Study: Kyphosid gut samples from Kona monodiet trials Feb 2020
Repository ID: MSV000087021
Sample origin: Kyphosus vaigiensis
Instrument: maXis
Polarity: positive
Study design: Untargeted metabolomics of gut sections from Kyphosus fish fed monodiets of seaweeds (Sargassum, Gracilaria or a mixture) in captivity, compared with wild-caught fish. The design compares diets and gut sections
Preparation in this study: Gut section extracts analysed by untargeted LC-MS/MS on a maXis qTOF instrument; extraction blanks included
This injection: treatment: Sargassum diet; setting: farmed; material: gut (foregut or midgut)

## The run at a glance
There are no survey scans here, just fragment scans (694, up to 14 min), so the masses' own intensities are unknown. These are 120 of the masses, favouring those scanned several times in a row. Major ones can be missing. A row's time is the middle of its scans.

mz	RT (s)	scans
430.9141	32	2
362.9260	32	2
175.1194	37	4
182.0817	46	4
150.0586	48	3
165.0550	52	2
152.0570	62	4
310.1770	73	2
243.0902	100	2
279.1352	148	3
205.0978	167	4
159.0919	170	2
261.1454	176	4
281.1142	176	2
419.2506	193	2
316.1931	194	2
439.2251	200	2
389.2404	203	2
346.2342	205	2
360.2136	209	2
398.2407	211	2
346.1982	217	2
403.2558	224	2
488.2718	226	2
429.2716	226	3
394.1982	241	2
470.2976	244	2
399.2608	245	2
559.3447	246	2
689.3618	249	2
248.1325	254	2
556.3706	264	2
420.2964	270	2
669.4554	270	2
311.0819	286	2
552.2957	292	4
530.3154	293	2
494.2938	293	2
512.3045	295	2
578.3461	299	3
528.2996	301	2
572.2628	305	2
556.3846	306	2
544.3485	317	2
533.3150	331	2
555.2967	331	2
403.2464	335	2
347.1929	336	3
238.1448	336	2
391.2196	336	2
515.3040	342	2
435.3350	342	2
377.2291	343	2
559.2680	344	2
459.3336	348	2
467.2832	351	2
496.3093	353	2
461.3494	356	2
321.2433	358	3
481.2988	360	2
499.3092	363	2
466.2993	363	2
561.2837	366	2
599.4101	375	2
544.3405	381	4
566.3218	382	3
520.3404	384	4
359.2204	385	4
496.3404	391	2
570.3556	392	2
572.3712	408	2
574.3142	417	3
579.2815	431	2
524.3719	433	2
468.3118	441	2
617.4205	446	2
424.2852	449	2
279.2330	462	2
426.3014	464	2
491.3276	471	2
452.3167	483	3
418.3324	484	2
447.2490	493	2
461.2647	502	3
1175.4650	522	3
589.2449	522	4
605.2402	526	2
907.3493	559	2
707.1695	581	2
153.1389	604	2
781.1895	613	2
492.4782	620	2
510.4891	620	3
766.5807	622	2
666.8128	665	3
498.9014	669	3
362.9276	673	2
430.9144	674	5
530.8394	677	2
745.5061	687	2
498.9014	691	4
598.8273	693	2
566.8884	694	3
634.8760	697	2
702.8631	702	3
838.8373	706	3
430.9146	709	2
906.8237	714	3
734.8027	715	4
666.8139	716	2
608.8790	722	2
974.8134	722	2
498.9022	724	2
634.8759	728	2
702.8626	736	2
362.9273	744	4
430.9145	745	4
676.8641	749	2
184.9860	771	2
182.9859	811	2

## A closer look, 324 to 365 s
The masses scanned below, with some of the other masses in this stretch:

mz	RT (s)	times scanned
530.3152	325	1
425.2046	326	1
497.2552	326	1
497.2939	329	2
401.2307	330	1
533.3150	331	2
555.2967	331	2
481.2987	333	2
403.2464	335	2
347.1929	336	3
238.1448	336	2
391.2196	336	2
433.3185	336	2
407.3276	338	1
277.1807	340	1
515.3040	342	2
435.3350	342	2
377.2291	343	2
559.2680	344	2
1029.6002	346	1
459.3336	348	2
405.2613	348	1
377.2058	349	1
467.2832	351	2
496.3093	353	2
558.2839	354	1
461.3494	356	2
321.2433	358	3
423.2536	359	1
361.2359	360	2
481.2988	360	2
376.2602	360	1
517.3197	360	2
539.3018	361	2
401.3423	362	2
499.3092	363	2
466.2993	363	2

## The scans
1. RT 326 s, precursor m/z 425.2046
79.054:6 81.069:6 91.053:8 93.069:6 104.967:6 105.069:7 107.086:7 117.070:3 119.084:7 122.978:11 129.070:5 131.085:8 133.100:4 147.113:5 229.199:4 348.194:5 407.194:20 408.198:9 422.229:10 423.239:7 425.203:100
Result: Neutral losses: H2O to 407.194. Low-mass fragments fit 131.085 C10H11+, 129.070 C10H9+, 107.086 C8H11+, 105.069 C8H9+, 79.054 C6H7+.

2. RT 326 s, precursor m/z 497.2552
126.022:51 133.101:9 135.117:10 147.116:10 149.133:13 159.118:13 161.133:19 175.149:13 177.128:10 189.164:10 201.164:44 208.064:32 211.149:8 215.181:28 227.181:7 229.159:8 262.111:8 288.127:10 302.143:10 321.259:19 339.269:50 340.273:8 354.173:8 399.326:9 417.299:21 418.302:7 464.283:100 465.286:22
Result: Tentative composition C24H42NaO7S+. A better scan would help confirm this.

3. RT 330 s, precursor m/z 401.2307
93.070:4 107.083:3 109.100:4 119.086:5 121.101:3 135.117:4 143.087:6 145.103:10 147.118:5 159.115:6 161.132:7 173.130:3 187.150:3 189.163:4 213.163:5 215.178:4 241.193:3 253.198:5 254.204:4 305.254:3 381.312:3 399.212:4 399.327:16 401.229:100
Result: Assigned ions: 213.163 C16H21+, 189.163 C14H21+, 161.132 C12H17+, 135.117 C10H15+, 119.086 C9H11+, 93.070 C7H9+. Tentative composition C22H34NaO5+. (p = 0.73)

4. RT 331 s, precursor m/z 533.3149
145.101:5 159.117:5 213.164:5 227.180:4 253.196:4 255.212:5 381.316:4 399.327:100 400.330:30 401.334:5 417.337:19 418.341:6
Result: Ion C27H49O8S+, likely [M+H]+ of C27H48O8S; structure open. (p = 0.96). Likely class: Steroids and steroid derivatives.
Structure candidates for C27H48O8S [M+H]+, most likely first:
  5b-Cyprinol sulfate, CC(CCCC(CO)COS(=O)(=O)O)C1CCC2C3C(O)CC4CC(O)CCC4(C)C3CC(O)C12C: 25%
  CC(CCCC(CO)CO)C1CCC2C3C(O)CC4CC(OS(=O)(=O)O)CCC4(C)C3CC(O)C12C: 9%
  CC(CO)C(CCC(C)C1CCC2C3C(O)CC4CC(O)CCC4(C)C3CC(O)C12C)OS(=O)(=O)O (in silico): 3%
  none of these: 63%

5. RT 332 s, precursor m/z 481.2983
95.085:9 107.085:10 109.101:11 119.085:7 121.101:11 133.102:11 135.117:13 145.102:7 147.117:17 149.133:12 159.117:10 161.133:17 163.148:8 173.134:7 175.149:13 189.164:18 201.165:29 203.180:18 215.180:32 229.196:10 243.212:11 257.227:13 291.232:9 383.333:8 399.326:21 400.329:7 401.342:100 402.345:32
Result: Neutral losses: SO3 to 401.342. Peaks explained: 401.342 C27H45O2+, 399.326 C27H43O2+, 215.180 C16H23+, 203.180 C15H23+, 201.165 C15H21+, 189.164 C14H21+. Ion C27H45O5S+, likely [M+H-2H2O]+ of C27H48O7S; structure open. (p = 0.82)

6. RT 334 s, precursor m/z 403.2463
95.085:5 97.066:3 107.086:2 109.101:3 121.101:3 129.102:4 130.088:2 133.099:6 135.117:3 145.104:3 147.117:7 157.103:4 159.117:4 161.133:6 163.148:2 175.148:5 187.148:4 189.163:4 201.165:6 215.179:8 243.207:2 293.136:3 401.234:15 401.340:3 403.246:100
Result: Low-mass fragments fit 161.133 C12H17+, 159.117 C12H15+, 147.117 C11H15+, 109.101 C8H13+, 95.085 C7H11+.

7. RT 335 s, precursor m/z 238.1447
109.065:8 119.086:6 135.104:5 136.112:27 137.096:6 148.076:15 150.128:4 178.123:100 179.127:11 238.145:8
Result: Neutral losses: C2H4O2 to 178.123. Peaks explained: 178.123 C11H16NO+, 136.112 C9H14N+. Ion C13H20NO3+, likely [M+H]+ of C13H19NO3; structure open. (p = 0.85)

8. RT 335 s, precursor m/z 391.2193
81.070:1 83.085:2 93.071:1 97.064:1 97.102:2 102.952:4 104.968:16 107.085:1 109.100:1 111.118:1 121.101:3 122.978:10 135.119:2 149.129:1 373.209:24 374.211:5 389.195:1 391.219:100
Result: Neutral losses: H2O to 373.209. Low-mass fragments fit 121.101 C9H13+, 109.100 C8H13+, 97.102 C7H13+, 83.085 C6H11+.

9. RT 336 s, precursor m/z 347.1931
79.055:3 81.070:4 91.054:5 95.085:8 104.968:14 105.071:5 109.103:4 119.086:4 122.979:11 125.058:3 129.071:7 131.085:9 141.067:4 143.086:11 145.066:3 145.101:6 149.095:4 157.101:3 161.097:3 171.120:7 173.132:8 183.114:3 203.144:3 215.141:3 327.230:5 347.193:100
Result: Low-mass fragments fit 173.132 C13H17+, 145.101 C11H13+, 143.086 C11H11+, 129.071 C10H9+, 95.085 C7H11+.

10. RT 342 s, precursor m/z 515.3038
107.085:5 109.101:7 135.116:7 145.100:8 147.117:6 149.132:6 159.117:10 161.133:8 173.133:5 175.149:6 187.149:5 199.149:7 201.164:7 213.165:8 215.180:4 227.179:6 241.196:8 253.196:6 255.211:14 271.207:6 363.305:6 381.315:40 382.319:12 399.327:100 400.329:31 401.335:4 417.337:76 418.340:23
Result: Ion C27H47O7S+, likely [M+H]+ of C27H46O7S; structure open.

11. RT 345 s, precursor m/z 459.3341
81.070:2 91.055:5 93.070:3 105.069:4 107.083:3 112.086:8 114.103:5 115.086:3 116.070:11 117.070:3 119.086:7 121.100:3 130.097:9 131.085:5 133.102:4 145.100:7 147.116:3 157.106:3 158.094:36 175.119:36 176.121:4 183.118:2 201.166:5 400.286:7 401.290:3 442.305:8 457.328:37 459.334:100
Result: Neutral losses: NH3 to 442.305. Assigned ions: 175.119 C6H15N4O2+, 130.097 C5H12N3O+, 116.070 C5H10NO2+. Ion C26H43N4O3+, likely [M+H]+ of C26H42N4O3; structure open. (p = 0.97)

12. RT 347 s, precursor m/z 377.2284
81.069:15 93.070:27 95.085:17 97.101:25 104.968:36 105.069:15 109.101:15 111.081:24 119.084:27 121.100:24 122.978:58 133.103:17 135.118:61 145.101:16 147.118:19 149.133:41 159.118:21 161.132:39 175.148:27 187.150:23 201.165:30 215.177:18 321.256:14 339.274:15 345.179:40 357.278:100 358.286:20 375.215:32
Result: Tentative composition C20H34NaO5+. A better scan would help confirm this.

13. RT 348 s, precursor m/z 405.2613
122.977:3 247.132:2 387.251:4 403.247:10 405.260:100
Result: Neutral losses: H2O to 387.251. Ion C22H38NaO5+, likely [M+Na]+ of C22H38O5; structure open.

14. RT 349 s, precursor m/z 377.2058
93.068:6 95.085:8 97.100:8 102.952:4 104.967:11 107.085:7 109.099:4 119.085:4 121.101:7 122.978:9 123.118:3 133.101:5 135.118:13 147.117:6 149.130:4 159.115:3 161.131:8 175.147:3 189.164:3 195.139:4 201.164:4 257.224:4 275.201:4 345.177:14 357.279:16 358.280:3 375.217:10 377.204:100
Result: Neutral losses: CH4O to 345.177. Low-mass fragments fit 147.117 C11H15+, 135.118 C10H15+, 121.101 C9H13+, 107.085 C8H11+, 95.085 C7H11+.

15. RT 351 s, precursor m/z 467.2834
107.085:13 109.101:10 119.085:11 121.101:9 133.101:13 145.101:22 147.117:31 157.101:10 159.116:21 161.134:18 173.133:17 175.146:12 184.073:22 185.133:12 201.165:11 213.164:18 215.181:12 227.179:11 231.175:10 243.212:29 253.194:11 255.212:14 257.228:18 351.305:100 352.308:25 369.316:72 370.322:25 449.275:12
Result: Composition C26H43O5S+; not identified further. A better scan would help confirm this. (p = 0.94)

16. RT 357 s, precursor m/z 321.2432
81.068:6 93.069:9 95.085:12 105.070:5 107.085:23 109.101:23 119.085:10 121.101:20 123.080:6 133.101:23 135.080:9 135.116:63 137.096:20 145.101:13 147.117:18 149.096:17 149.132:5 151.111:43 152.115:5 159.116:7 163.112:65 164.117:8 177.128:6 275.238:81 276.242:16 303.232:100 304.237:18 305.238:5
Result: Neutral losses: H2O to 303.232. Fragments: 303.232 C20H31O2+, 275.238 C19H31O+. Tentatively 12,15-Epoxy-13,14-dimethyloctadeca-12,14,16-trienoic acid, CC=Cc1oc(CCCCCCCCCCC(=O)O)c(C)c1C or a related isomer (C20H32O3, [M+H]+). (p = 0.56)

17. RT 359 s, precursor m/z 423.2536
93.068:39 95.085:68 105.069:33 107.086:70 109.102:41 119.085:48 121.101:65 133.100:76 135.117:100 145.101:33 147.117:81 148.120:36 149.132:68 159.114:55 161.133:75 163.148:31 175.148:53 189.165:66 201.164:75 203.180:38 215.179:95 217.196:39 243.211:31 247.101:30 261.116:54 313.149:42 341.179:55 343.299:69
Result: Low-mass fragments fit 161.133 C12H17+, 147.117 C11H15+, 135.117 C10H15+, 133.100 C10H13+, 107.086 C8H11+.

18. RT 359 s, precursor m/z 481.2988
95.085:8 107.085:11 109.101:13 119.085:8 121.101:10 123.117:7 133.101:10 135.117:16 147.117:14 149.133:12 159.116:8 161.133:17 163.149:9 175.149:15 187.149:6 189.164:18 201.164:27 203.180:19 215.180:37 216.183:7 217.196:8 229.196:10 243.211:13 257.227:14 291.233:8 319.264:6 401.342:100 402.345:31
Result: Neutral losses: SO3 to 401.342. Peaks explained: 401.342 C27H45O2+, 215.180 C16H23+. Ion C27H45O5S+, likely [M+H-2H2O]+ of C27H48O7S; structure open. (p = 0.82)

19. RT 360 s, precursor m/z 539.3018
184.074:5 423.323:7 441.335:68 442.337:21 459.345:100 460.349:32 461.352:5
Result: Neutral losses: SO3 to 459.345. Fragments: 459.345 C27H48NaO4+, 441.335 C27H46NaO3+. Ion C27H48NaO7S+, likely [M+Na]+ of C27H48O7S; structure open. (p = 0.87) Likely class: Steroids and steroid derivatives.

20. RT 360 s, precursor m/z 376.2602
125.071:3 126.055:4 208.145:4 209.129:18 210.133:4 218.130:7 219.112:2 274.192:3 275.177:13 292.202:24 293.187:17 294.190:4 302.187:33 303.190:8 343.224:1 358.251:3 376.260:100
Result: Fragment formulas: 302.187 C17H24N3O2+, 292.202 C16H26N3O2+. Likely CC(C)(C)C(=O)Nc1cc(NC(=O)C(C)(C)C)cc(NC(=O)C(C)(C)C)c1 (C21H33N3O3, [M+H]+). (p = 0.71). Likely class: Benzene and substituted derivatives.
Structure candidates for C21H33N3O3 [M+H]+, most likely first:
  CC(C)(C)C(=O)Nc1cc(NC(=O)C(C)(C)C)cc(NC(=O)C(C)(C)C)c1: 71%
  none of these: 29%

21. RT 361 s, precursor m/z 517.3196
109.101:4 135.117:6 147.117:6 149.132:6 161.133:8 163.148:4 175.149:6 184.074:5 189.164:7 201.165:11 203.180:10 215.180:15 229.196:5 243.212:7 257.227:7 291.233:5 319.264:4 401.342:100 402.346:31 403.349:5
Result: Appears at about the same time as scan 18, and the two masses fit one molecule, C27H48O7S, as [M+H-2H2O]+ there and [M+H]+ here. So this ion is probably C27H49O7S+.

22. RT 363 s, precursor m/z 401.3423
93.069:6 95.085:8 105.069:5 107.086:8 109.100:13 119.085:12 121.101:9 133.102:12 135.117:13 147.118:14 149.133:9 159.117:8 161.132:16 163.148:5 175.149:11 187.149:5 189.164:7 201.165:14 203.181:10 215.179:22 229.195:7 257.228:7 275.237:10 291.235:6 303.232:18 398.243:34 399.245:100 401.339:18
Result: Fragment formulas: 303.232 C20H31O2+, 215.179 C16H23+. Composition C27H45O2+; not identified further.

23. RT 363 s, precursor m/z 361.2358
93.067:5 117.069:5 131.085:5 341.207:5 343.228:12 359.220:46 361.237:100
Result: Ion C20H34NaO4+, likely [M+Na]+ of C20H34O4; structure open.

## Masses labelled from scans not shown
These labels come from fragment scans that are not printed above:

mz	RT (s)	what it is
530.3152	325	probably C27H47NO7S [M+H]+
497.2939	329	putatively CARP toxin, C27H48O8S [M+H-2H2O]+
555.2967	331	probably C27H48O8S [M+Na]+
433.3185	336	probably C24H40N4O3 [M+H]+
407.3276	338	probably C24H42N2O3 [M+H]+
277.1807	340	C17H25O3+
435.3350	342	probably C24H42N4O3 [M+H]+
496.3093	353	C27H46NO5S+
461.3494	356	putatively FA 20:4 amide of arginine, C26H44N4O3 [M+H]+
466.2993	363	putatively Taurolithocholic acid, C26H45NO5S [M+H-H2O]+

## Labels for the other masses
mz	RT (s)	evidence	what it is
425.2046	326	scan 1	unknown
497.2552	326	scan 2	tentatively C24H42NaO7S+
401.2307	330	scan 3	tentatively C22H34NaO5+
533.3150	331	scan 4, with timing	probably [M+H]+ of the molecule that gives 497.2939 (putatively CARP toxin)
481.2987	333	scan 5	probably C27H48O7S [M+H-2H2O]+
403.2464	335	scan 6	unknown
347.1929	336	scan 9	unknown
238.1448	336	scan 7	probably C13H19NO3 [M+H]+
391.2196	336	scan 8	unknown
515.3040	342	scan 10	probably C27H46O7S [M+H]+
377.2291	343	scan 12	tentatively C20H34NaO5+
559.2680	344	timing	probably [M+2Na-H]+ of the molecule that gives 515.3040 (C27H46O7S)
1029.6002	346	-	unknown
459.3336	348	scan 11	probably C26H42N4O3 [M+H]+
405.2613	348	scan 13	probably C22H38O5 [M+Na]+
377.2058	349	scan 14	unknown
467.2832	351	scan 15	probably C26H43O5S+
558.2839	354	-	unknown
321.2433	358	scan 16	tentatively 12,15-Epoxy-13,14-dimethyloctadeca-12,14,16-trienoic acid or an isomer, C20H32O3 [M+H]+
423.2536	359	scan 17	unknown
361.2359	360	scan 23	probably C20H34O4 [M+Na]+
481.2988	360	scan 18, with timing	probably [M+H-2H2O]+ of the molecule that gives 517.3197 (C27H48O7S)
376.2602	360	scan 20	likely CC(C)(C)C(=O)Nc1cc(NC(=O)C(C)(C)C)cc(NC(=O)C(C)(C)C)c1, C21H33N3O3 [M+H]+, usually a lab contaminant
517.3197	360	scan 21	probably C27H48O7S [M+H]+
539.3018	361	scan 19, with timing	probably [M+Na]+ of the molecule that gives 517.3197 (C27H48O7S)
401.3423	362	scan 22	probably C27H45O2+
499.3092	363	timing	probably [M+H-H2O]+ of the molecule that gives 517.3197 (C27H48O7S)

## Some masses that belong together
- At 329 s, 2 masses probably come from one molecule, putatively CARP toxin (C27H48O8S): 497.2939 [M+H-2H2O]+ and 533.3150 [M+H]+.
- At 342 s, 2 masses probably come from one molecule, C27H46O7S: 515.3040 [M+H]+ and 559.2680 [M+2Na-H]+.
- At 360 s, 4 masses probably come from one molecule, C27H48O7S: 517.3197 [M+H]+, 539.3018 [M+Na]+, 499.3092 [M+H-H2O]+ and 481.2988 [M+H-2H2O]+.